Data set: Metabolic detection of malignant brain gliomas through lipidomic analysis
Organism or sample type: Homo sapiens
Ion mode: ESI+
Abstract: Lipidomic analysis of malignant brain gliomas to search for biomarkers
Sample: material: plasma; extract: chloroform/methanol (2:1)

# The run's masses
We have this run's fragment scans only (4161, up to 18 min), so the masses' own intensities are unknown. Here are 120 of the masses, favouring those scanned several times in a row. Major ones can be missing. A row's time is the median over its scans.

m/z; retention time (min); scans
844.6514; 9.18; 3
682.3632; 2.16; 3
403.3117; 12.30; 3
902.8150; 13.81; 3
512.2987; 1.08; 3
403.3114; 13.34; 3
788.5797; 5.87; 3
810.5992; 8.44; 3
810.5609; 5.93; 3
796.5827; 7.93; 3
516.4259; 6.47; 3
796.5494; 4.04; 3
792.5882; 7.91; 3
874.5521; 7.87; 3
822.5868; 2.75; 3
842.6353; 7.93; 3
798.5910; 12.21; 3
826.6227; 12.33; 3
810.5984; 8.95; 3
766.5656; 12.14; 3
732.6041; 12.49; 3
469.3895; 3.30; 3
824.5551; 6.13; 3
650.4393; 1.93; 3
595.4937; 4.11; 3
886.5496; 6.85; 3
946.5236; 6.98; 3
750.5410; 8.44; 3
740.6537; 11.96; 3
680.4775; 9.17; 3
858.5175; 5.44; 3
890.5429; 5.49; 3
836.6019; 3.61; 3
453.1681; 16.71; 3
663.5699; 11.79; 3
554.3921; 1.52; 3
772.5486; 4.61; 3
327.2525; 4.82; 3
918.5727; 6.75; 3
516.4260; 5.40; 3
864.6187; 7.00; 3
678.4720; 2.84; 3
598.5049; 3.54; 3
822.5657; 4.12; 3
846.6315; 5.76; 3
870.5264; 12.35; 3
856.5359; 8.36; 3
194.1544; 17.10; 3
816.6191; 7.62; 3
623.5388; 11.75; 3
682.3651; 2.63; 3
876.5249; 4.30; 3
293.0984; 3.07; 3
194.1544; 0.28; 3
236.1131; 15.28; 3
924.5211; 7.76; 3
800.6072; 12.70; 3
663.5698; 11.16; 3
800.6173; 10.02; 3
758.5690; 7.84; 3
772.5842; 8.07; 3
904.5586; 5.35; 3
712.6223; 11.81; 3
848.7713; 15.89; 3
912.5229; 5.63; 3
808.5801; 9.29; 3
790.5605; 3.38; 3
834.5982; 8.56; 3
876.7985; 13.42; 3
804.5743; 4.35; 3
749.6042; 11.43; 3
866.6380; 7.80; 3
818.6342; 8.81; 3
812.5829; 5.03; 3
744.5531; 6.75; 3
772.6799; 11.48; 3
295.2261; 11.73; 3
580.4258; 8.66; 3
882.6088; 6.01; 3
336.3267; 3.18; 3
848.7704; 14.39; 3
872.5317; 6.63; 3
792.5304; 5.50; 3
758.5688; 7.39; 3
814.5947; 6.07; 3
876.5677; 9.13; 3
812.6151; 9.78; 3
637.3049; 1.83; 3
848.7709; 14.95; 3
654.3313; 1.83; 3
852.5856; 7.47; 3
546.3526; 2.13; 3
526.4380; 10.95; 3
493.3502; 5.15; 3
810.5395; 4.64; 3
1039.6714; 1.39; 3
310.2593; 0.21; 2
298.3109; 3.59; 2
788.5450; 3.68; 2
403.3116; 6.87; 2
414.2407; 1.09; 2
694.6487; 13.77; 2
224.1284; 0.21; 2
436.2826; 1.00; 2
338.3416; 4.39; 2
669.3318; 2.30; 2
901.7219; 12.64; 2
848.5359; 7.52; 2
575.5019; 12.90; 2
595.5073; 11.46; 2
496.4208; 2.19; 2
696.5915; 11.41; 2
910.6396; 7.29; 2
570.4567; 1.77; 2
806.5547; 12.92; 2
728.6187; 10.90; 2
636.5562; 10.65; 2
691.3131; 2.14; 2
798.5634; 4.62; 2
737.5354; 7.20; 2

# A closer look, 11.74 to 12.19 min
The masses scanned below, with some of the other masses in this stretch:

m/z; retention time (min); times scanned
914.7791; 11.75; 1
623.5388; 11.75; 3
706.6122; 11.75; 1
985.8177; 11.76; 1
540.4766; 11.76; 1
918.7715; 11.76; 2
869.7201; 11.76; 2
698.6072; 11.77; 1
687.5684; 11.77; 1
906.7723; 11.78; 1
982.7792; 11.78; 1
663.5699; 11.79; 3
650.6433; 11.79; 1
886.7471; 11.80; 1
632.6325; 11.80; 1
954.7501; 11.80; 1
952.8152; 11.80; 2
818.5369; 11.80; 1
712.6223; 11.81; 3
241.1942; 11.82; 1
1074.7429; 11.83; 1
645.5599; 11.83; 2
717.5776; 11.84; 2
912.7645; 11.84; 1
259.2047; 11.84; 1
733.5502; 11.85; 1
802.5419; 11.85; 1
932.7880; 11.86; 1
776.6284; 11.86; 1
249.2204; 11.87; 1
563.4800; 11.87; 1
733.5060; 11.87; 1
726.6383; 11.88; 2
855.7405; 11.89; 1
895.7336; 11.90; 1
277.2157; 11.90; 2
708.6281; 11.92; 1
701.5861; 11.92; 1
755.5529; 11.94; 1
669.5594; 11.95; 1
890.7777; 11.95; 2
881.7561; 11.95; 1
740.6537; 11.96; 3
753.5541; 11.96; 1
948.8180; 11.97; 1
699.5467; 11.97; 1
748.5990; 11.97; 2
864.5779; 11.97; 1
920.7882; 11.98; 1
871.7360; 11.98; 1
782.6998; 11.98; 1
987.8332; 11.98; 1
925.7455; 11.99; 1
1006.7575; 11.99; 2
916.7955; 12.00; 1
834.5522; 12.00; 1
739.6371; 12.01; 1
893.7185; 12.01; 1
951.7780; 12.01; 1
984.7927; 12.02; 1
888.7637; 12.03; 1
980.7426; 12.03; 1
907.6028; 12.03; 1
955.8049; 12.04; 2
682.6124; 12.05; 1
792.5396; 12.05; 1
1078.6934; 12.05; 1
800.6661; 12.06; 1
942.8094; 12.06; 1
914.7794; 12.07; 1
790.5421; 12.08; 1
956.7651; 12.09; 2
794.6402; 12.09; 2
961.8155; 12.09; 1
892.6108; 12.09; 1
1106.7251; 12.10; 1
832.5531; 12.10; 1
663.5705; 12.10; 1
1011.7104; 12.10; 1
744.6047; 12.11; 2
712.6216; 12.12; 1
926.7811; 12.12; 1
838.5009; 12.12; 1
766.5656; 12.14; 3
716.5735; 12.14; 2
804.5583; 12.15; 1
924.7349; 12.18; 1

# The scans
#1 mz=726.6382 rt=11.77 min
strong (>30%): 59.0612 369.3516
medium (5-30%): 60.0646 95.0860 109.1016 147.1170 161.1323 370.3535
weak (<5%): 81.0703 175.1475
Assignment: Tentative composition C47H84NO4+. Another ion of the same compound would help confirm this. Much of the strong signal is not assigned to this ion.

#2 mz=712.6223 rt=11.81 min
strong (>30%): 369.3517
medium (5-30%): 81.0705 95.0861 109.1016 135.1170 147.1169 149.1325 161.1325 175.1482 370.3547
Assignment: Tentatively CCCCCCCCC=CCCCCCCCC(=O)OC(=O)OC1CCC2(C)C(=CCC3C2CCC2(C)C(C(C)CCCC(C)C)CCC32)C1 or a related isomer (C46H78O4, [M+NH4]+). Confidence 0.52. Likely class: Steroids and steroid derivatives.
Peaks: 369.3517 C27H45+; 175.1482 C13H19+; 161.1325 C12H17+; 149.1325 C11H17+; 147.1169 C11H15+; 135.1170 C10H15+; 109.1016 C8H13+; 95.0861 C7H11+; 81.0705 C6H9+

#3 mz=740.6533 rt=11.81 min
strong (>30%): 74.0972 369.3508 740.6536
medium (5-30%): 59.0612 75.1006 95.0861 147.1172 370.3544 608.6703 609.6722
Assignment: Tentative composition C48H86NO4+. This scan alone may not settle the call. Confidence 0.66.
Peaks: 740.6536 C48H86NO4+ precursor; 369.3508 C27H45+; 147.1172 C11H15+; 95.0861 C7H11+

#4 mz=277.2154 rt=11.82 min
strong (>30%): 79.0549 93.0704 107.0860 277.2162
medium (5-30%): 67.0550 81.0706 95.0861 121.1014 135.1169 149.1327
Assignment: Composition C18H29O2+; not identified further. Possibly formed in the source. Confidence 1.00.
Peaks: 277.2162 C18H29O2+ precursor; 149.1327 C11H17+ (loss of C7H12O2); 135.1169 C10H15+ (loss of C8H14O2); 121.1014 C9H13+ (loss of C9H16O2); 107.0860 C8H11+ (loss of C10H18O2); 95.0861 C7H11+ (loss of C11H18O2); 93.0704 C7H9+ (loss of C11H20O2); 81.0706 C6H9+ (loss of C12H20O2); 79.0549 C6H7+ (loss of C12H22O2); 67.0550 C5H7+

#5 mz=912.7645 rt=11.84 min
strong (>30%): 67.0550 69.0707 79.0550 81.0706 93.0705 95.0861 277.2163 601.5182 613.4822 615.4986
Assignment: Composition C57H102NO7+; not identified further. Confidence 0.92. Likely class: Glycerolipids.
Peaks: 615.4986 C39H67O5+; 613.4822 C39H65O5+; 601.5182 C39H69O4+; 277.2163 C18H29O2+; 95.0861 C7H11+; 93.0705 C7H9+; 81.0706 C6H9+; 79.0550 C6H7+; 69.0707 C5H9+; 67.0550 C5H7+

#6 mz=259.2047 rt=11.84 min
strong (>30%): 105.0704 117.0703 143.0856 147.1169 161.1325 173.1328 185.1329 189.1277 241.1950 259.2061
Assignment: Composition C18H27O+; not identified further. Confidence 1.00. Likely class: Fatty Acyls. Possibly formed in the source.
Peaks: 259.2061 C18H27O+ precursor; 241.1950 C18H25+ (loss of H2O); 189.1277 C13H17O+ (loss of C5H10); 185.1329 C14H17+ (loss of C4H10O); 173.1328 C13H17+ (loss of C5H10O); 161.1325 C12H17+ (loss of C6H10O); 147.1169 C11H15+ (loss of C7H12O); 143.0856 C11H11+ (loss of C7H16O); 117.0703 C9H9+ (loss of C9H18O); 105.0704 C8H9+ (loss of C10H18O)

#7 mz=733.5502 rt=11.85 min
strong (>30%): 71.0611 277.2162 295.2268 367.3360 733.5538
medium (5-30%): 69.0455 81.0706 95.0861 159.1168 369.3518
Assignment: Elutes with scan 2, and together they fit one molecule, C46H78O4, as [M+NH4]+ there and [M+K]+ here. So this ion is probably C46H78KO4+.
Peaks: 733.5538 C46H78KO4+ precursor; 369.3518 C27H45+; 367.3360 C27H43+; 295.2268 C18H31O3+; 277.2162 C18H29O2+; 159.1168 C12H15+; 95.0861 C7H11+; 81.0706 C6H9+

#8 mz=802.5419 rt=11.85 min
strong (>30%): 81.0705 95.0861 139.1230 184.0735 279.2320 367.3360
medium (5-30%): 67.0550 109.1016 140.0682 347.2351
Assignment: Level 3: PC 38:8 | C46H76NO8P | [M+H]+.
Peaks: 367.3360 C27H43+; 347.2351 C18H36O4P+; 279.2320 C18H31O2+; 109.1016 C8H13+; 95.0861 C7H11+; 81.0705 C6H9+; 67.0550 C5H7+

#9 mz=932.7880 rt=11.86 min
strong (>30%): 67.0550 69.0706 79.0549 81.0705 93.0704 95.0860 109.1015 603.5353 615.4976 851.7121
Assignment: Tentative composition C57H106NO8+.
Peaks: 851.7121 C55H95O6+; 615.4976 C39H67O5+; 603.5353 C39H71O4+; 109.1015 C8H13+; 95.0860 C7H11+; 93.0704 C7H9+; 81.0705 C6H9+; 79.0549 C6H7+; 69.0706 C5H9+; 67.0550 C5H7+

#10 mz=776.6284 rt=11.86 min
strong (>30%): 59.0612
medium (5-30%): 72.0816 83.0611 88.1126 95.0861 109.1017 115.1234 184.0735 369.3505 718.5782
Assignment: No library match. Formula: undetermined. By mass alone: 115.1234 C6H15N2+, 109.1017 C8H13+, 95.0861 C7H11+, 88.1126 C5H14N+, 83.0611 C4H7N2+, 72.0816 C4H10N+, 59.0612 C2H7N2+.

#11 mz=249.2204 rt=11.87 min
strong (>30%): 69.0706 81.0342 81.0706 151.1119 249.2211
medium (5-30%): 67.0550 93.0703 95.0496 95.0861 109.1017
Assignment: Composition C17H29O+; not identified further. Confidence 1.00.
Peaks: 249.2211 C17H29O+ precursor; 151.1119 C10H15O+ (loss of C7H14); 109.1017 C8H13+ (loss of C9H16O); 95.0861 C7H11+ (loss of C10H18O); 95.0496 C6H7O+ (loss of C11H22); 93.0703 C7H9+ (loss of C10H20O); 81.0706 C6H9+ (loss of C11H20O); 81.0342 C5H5O+ (loss of C12H24); 69.0706 C5H9+ (loss of C12H20O); 67.0550 C5H7+ (loss of C12H22O)

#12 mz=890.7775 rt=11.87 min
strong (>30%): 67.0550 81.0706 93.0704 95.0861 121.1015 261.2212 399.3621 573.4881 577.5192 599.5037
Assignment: Tentative composition C55H104NO7+.
Peaks: 577.5192 C37H69O4+; 573.4881 C37H65O4+; 399.3621 C28H47O+; 261.2212 C18H29O+; 121.1015 C9H13+; 95.0861 C7H11+; 93.0704 C7H9+; 81.0706 C6H9+; 67.0550 C5H7+

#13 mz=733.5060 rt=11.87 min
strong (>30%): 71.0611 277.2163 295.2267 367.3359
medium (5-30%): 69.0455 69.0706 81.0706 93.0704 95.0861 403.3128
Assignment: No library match. Formula: undetermined. By mass alone: 95.0861 C7H11+, 93.0704 C7H9+, 81.0706 C6H9+, 71.0611 C3H7N2+, 69.0706 C5H9+, 69.0455 C3H5N2+.

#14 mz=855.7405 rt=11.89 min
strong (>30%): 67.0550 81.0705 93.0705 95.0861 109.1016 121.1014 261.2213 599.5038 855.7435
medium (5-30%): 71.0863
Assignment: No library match. Formula: undetermined. By mass alone: 121.1014 C9H13+, 109.1016 C8H13+, 95.0861 C7H11+, 93.0705 C7H9+, 81.0705 C6H9+, 71.0863 C5H11+, 67.0550 C5H7+.

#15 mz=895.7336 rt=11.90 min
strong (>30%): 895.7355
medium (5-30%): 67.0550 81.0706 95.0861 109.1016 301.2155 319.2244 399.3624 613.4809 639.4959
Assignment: Tentative composition C55H100NaO7+.
Peaks: 895.7355 C55H100NaO7+ precursor; 639.4959 C39H68NaO5+; 319.2244 C18H32NaO3+; 109.1016 C8H13+; 95.0861 C7H11+; 81.0706 C6H9+; 67.0550 C5H7+

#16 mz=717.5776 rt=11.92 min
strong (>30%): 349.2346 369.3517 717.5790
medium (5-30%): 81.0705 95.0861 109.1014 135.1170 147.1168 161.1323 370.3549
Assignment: Comes out with scan 2, and the two masses fit one molecule, C46H78O4, as [M+NH4]+ there and [M+Na]+ here. Tentatively CCCCCCCCC=CCCCCCCCC(=O)OC(=O)OC1CCC2(C)C(=CCC3C2CCC2(C)C(C(C)CCCC(C)C)CCC32)C1 or a related isomer (C46H78O4, [M+Na]+). Another ion of the same compound would help confirm this. Confidence 0.51.
Peaks: 717.5790 C46H78NaO4+ precursor; 349.2346 C19H34NaO4+; 161.1323 C12H17+; 147.1168 C11H15+; 135.1170 C10H15+; 109.1014 C8H13+; 95.0861 C7H11+; 81.0705 C6H9+

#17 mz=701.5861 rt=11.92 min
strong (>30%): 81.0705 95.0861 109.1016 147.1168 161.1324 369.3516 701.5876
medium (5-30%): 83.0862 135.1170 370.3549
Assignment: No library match. Formula candidates: C48H77O3+ 0.27. By mass alone: 135.1170 C10H15+, 109.1016 C8H13+, 95.0861 C7H11+, 83.0862 C6H11+, 81.0705 C6H9+.

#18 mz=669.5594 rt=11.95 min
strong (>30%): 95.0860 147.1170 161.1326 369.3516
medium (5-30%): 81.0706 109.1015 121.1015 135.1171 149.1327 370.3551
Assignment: A weak lead: CE 18:3, C45H74O2, [M+Na]+. Another ion of the same compound would help confirm this. Confidence 0.56.
Peaks: 161.1326 C12H17+; 149.1327 C11H17+; 147.1170 C11H15+; 135.1171 C10H15+; 121.1015 C9H13+; 109.1015 C8H13+; 95.0860 C7H11+; 81.0706 C6H9+

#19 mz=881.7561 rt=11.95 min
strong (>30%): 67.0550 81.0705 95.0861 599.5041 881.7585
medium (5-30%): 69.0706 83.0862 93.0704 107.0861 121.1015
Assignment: C55H102NaO6+; most likely C55H102O6 as [M+Na]+. No structure assigned. Confidence 0.85. Likely class: Glycerolipids. This scan alone may not settle the call.
Peaks: 881.7585 C55H102NaO6+ precursor; 121.1015 C9H13+; 107.0861 C8H11+; 95.0861 C7H11+; 93.0704 C7H9+; 83.0862 C6H11+; 81.0705 C6H9+; 69.0706 C5H9+; 67.0550 C5H7+

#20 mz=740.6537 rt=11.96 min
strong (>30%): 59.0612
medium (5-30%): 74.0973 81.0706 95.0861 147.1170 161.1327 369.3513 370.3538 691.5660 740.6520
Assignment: Tentative composition C48H86NO4+. This scan alone may not settle the call. Much of the strong signal is not assigned to this ion.

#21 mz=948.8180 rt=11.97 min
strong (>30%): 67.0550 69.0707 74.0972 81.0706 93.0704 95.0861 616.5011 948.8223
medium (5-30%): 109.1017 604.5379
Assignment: Tentative composition C58H110NO8+. Confidence 0.78.
Peaks: 948.8223 C58H110NO8+ precursor; 109.1017 C8H13+; 95.0861 C7H11+; 93.0704 C7H9+; 81.0706 C6H9+; 69.0707 C5H9+; 67.0550 C5H7+

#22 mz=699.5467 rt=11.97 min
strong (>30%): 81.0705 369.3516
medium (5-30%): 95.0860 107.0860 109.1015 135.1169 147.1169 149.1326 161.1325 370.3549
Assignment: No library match. Formula: undetermined. By mass alone: 149.1326 C11H17+, 147.1169 C11H15+, 135.1169 C10H15+, 109.1015 C8H13+, 107.0860 C8H11+, 95.0860 C7H11+, 81.0705 C6H9+.

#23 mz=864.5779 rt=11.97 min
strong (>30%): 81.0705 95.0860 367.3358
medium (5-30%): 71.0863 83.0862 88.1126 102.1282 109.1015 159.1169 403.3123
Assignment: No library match. Formula: undetermined. By mass alone: 109.1015 C8H13+, 102.1282 C6H16N+, 95.0860 C7H11+, 88.1126 C5H14N+, 83.0862 C6H11+, 81.0705 C6H9+, 71.0863 C5H11+.

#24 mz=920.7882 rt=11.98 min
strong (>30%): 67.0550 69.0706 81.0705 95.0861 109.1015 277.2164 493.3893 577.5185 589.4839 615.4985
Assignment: Tentative composition C56H106NO8+.
Peaks: 589.4839 C37H65O5+; 577.5185 C37H69O4+; 493.3893 C30H53O5+; 277.2164 C18H29O2+; 109.1015 C8H13+; 95.0861 C7H11+; 81.0705 C6H9+; 69.0706 C5H9+; 67.0550 C5H7+

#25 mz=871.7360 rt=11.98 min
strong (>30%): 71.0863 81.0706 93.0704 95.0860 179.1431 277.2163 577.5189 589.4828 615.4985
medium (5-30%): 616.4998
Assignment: C55H99O7+; most likely C55H98O7 as [M+H]+. No structure assigned. Confidence 0.92. Likely class: Glycerolipids.
Peaks: 615.4985 C39H67O5+; 589.4828 C37H65O5+; 577.5189 C37H69O4+; 277.2163 C18H29O2+; 179.1431 C12H19O+; 95.0860 C7H11+; 93.0704 C7H9+; 81.0706 C6H9+; 71.0863 C5H11+

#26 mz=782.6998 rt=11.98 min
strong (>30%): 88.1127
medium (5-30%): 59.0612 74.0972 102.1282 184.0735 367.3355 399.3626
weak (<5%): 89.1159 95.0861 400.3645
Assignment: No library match. Formula: undetermined. By mass alone: 102.1282 C6H16N+, 88.1127 C5H14N+, 74.0972 C4H12N+, 59.0612 C2H7N2+.

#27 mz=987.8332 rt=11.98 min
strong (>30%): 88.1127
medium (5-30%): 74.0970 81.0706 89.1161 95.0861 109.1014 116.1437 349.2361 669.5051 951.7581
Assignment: Tentative composition C60H111N2O8+. Another ion of the same compound would help confirm this. Confidence 0.55.
Peaks: 669.5051 C37H69N2O8+; 349.2361 C16H33N2O6+; 116.1437 C7H18N+; 109.1014 C8H13+; 95.0861 C7H11+; 88.1127 C5H14N+; 81.0706 C6H9+; 74.0970 C4H12N+

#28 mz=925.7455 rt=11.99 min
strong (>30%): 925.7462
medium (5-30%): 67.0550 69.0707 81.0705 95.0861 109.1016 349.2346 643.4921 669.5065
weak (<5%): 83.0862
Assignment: Tentative composition C56H102NaO8+. Another ion of the same compound would help confirm this. Confidence 0.51.
Peaks: 925.7462 C56H102NaO8+ precursor; 669.5065 C40H70NaO6+; 349.2346 C19H34NaO4+; 109.1016 C8H13+; 95.0861 C7H11+; 83.0862 C6H11+; 81.0705 C6H9+; 69.0707 C5H9+; 67.0550 C5H7+

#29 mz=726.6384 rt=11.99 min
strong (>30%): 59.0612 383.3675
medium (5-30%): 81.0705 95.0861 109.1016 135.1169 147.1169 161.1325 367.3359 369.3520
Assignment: Composition C47H84NO4+; not identified further. Another ion of the same compound would help confirm this. Confidence 0.93.
Peaks: 383.3675 C28H47+; 369.3520 C27H45+; 367.3359 C27H43+; 161.1325 C12H17+; 147.1169 C11H15+; 135.1169 C10H15+; 109.1016 C8H13+; 95.0861 C7H11+; 81.0705 C6H9+

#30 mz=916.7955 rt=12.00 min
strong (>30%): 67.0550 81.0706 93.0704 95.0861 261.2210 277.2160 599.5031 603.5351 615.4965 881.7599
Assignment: Composition C57H106NO7+; not identified further. Confidence 0.91. Likely class: Glycerolipids.
Peaks: 881.7599 C57H101O6+ (loss of H2O + NH3); 615.4965 C39H67O5+; 603.5351 C39H71O4+; 599.5031 C39H67O4+; 277.2160 C18H29O2+; 261.2210 C18H29O+; 95.0861 C7H11+; 93.0704 C7H9+; 81.0706 C6H9+; 67.0550 C5H7+

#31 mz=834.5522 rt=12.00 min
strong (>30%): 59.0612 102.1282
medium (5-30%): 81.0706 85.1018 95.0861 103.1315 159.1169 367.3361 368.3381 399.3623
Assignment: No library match. Formula: undetermined. By mass alone: 102.1282 C6H16N+, 95.0861 C7H11+, 85.1018 C6H13+, 81.0706 C6H9+, 59.0612 C2H7N2+.

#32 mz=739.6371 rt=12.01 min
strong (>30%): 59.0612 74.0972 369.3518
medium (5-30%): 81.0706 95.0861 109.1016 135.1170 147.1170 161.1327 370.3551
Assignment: Tentative composition C48H84NO4+. The selected precursor is its M+1 isotope peak. Confidence 0.80.

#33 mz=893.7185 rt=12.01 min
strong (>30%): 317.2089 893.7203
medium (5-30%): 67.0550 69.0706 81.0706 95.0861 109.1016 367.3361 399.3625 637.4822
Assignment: Elutes with scan 25, and the two masses fit one molecule, C55H98O7, as [M+H]+ there and [M+Na]+ here. The ion is then C55H98NaO7+.
Peaks: 893.7203 C55H98NaO7+ precursor; 637.4822 C39H66NaO5+; 317.2089 C18H30NaO3+; 109.1016 C8H13+; 95.0861 C7H11+; 81.0706 C6H9+; 69.0706 C5H9+; 67.0550 C5H7+

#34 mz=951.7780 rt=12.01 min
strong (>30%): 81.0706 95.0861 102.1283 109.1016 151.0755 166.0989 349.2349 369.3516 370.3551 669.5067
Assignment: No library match. Formula: undetermined. By mass alone: 109.1016 C8H13+, 102.1283 C6H16N+, 95.0861 C7H11+, 81.0706 C6H9+.

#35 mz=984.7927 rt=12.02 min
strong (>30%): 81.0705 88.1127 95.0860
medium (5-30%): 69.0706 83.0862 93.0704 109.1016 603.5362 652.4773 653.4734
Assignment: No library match. Formula: undetermined. By mass alone: 109.1016 C8H13+, 95.0860 C7H11+, 93.0704 C7H9+, 88.1127 C5H14N+, 83.0862 C6H11+, 81.0705 C6H9+, 69.0706 C5H9+.

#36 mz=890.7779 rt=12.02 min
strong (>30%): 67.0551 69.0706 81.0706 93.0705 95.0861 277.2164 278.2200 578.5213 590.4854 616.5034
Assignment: Tentative composition C55H104NO7+. This scan alone may not settle the call. Confidence 0.86.
Peaks: 277.2164 C18H29O2+; 95.0861 C7H11+; 93.0705 C7H9+; 81.0706 C6H9+; 69.0706 C5H9+; 67.0551 C5H7+

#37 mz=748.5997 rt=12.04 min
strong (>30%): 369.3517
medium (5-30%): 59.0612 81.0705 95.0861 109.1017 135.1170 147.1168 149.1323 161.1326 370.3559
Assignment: Tentative composition C47H83KNO3+. Another ion of the same compound would help confirm this. Confidence 0.55.
Peaks: 369.3517 C27H45+; 161.1326 C12H17+; 149.1323 C11H17+; 147.1168 C11H15+; 135.1170 C10H15+; 109.1017 C8H13+; 95.0861 C7H11+; 81.0705 C6H9+

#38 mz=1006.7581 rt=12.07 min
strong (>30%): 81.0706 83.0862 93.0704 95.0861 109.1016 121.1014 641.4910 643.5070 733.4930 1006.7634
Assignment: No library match. Formula: undetermined. By mass alone: 121.1014 C9H13+, 109.1016 C8H13+, 95.0861 C7H11+, 93.0704 C7H9+, 83.0862 C6H11+, 81.0706 C6H9+.

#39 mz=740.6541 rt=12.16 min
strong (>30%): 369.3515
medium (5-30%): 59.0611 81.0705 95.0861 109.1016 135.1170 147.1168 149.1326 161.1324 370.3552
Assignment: C48H86NO4+; most likely C48H82O4 as [M+NH4]+. No structure assigned. Confidence 0.71.
Peaks: 369.3515 C27H45+; 161.1324 C12H17+; 149.1326 C11H17+; 147.1168 C11H15+; 135.1170 C10H15+; 109.1016 C8H13+; 95.0861 C7H11+; 81.0705 C6H9+

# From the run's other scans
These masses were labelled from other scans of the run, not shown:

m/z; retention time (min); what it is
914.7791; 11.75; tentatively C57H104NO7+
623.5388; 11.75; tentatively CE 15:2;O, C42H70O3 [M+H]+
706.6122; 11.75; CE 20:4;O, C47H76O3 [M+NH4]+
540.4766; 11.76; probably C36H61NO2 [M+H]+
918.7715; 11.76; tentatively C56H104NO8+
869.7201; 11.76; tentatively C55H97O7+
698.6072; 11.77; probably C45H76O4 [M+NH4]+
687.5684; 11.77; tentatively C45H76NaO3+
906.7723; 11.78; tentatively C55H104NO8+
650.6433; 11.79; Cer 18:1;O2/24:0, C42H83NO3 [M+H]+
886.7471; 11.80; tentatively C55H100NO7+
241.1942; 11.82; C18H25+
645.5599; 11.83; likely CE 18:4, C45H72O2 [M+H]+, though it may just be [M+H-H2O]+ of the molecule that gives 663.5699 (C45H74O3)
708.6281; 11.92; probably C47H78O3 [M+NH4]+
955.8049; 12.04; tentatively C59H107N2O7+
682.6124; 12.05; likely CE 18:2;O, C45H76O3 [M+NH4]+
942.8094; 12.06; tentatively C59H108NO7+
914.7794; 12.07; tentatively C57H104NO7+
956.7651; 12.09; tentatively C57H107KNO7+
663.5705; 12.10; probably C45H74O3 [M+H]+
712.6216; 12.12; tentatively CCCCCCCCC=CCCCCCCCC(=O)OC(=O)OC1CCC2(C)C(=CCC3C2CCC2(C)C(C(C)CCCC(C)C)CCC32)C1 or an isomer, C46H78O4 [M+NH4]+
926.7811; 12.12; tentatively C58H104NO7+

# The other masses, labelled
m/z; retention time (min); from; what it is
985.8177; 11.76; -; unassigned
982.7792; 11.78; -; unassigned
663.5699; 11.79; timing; probably [M+H-H2O]+ of the molecule that gives 698.6072 (C45H76O4)
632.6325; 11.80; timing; probably [M+H-H2O]+ of the molecule that gives 650.6433 (Cer 18:1;O2/24:0)
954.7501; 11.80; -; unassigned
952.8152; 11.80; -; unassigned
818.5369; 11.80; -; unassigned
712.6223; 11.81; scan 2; tentatively CCCCCCCCC=CCCCCCCCC(=O)OC(=O)OC1CCC2(C)C(=CCC3C2CCC2(C)C(C(C)CCCC(C)C)CCC32)C1 or an isomer, C46H78O4 [M+NH4]+
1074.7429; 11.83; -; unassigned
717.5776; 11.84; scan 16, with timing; probably [M+Na]+ of the molecule that gives 712.6223 (C46H78O4)
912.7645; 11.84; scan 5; C57H102NO7+
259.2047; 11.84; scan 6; C18H27O+
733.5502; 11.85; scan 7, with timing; probably [M+K]+ of the molecule that gives 712.6223 (C46H78O4)
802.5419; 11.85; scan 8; PC 38:8, C46H76NO8P [M+H]+
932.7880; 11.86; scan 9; tentatively C57H106NO8+
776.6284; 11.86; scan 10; unassigned
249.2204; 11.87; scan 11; C17H29O+
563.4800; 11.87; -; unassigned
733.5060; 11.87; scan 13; unassigned
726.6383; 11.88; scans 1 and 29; tentatively C47H84NO4+ (the spectrum may be mixed)
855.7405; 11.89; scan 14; unassigned
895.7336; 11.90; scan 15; tentatively C55H100NaO7+
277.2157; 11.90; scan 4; C18H29O2+
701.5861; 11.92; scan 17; unassigned
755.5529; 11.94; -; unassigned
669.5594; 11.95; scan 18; tentatively CE 18:3, C45H74O2 [M+Na]+
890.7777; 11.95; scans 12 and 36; tentatively C55H104NO7+
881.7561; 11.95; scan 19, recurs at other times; probably C55H102O6 [M+Na]+ (perhaps background, or a peak's tail)
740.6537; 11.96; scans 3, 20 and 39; probably C48H82O4 [M+NH4]+
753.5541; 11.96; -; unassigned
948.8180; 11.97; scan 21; tentatively C58H110NO8+
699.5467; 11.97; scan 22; unassigned
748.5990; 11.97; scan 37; tentatively C47H83KNO3+
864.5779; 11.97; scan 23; unassigned
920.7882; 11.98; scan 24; tentatively C56H106NO8+
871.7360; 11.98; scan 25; probably C55H98O7 [M+H]+
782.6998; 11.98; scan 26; unassigned
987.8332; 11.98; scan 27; tentatively C60H111N2O8+
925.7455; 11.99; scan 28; tentatively C56H102NaO8+
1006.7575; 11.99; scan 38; unassigned
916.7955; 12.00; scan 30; C57H106NO7+
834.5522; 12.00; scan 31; unassigned
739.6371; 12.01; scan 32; perhaps an isotope peak of C48H84NO4+
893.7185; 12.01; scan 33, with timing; probably [M+Na]+ of the molecule that gives 871.7360 (C55H98O7)
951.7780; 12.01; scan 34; unassigned
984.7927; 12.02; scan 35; unassigned
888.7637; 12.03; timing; probably [M+NH4]+ of the molecule that gives 871.7360 (C55H98O7)
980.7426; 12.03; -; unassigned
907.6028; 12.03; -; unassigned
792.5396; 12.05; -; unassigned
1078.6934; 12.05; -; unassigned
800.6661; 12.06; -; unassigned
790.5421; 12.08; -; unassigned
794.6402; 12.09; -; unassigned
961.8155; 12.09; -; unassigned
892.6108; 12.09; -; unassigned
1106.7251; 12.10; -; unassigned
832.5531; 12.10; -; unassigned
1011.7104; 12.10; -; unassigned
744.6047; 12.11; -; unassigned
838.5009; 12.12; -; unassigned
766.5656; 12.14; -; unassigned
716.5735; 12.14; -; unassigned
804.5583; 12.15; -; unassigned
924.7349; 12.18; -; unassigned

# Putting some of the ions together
- At 11.77 min, 2 masses probably come from one molecule, C45H76O4: 698.6072 [M+NH4]+ and 663.5699 [M+H-H2O]+.
- At 11.79 min, 2 masses probably come from one molecule, Cer 18:1;O2/24:0 (C42H83NO3): 650.6433 [M+H]+ and 632.6325 [M+H-H2O]+.
- At 11.81 min, 3 masses probably come from one molecule, tentatively CCCCCCCCC=CCCCCCCCC(=O)OC(=O)OC1CCC2(C)C(=CCC3C2CCC2(C)C(C(C)CCCC(C)C)CCC32)C1 or an isomer (C46H78O4): 712.6223 [M+NH4]+, 717.5776 [M+Na]+ and 733.5502 [M+K]+.
- At 11.98 min, 3 masses probably come from one molecule, C55H98O7: 871.7360 [M+H]+, 893.7185 [M+Na]+ and 888.7637 [M+NH4]+.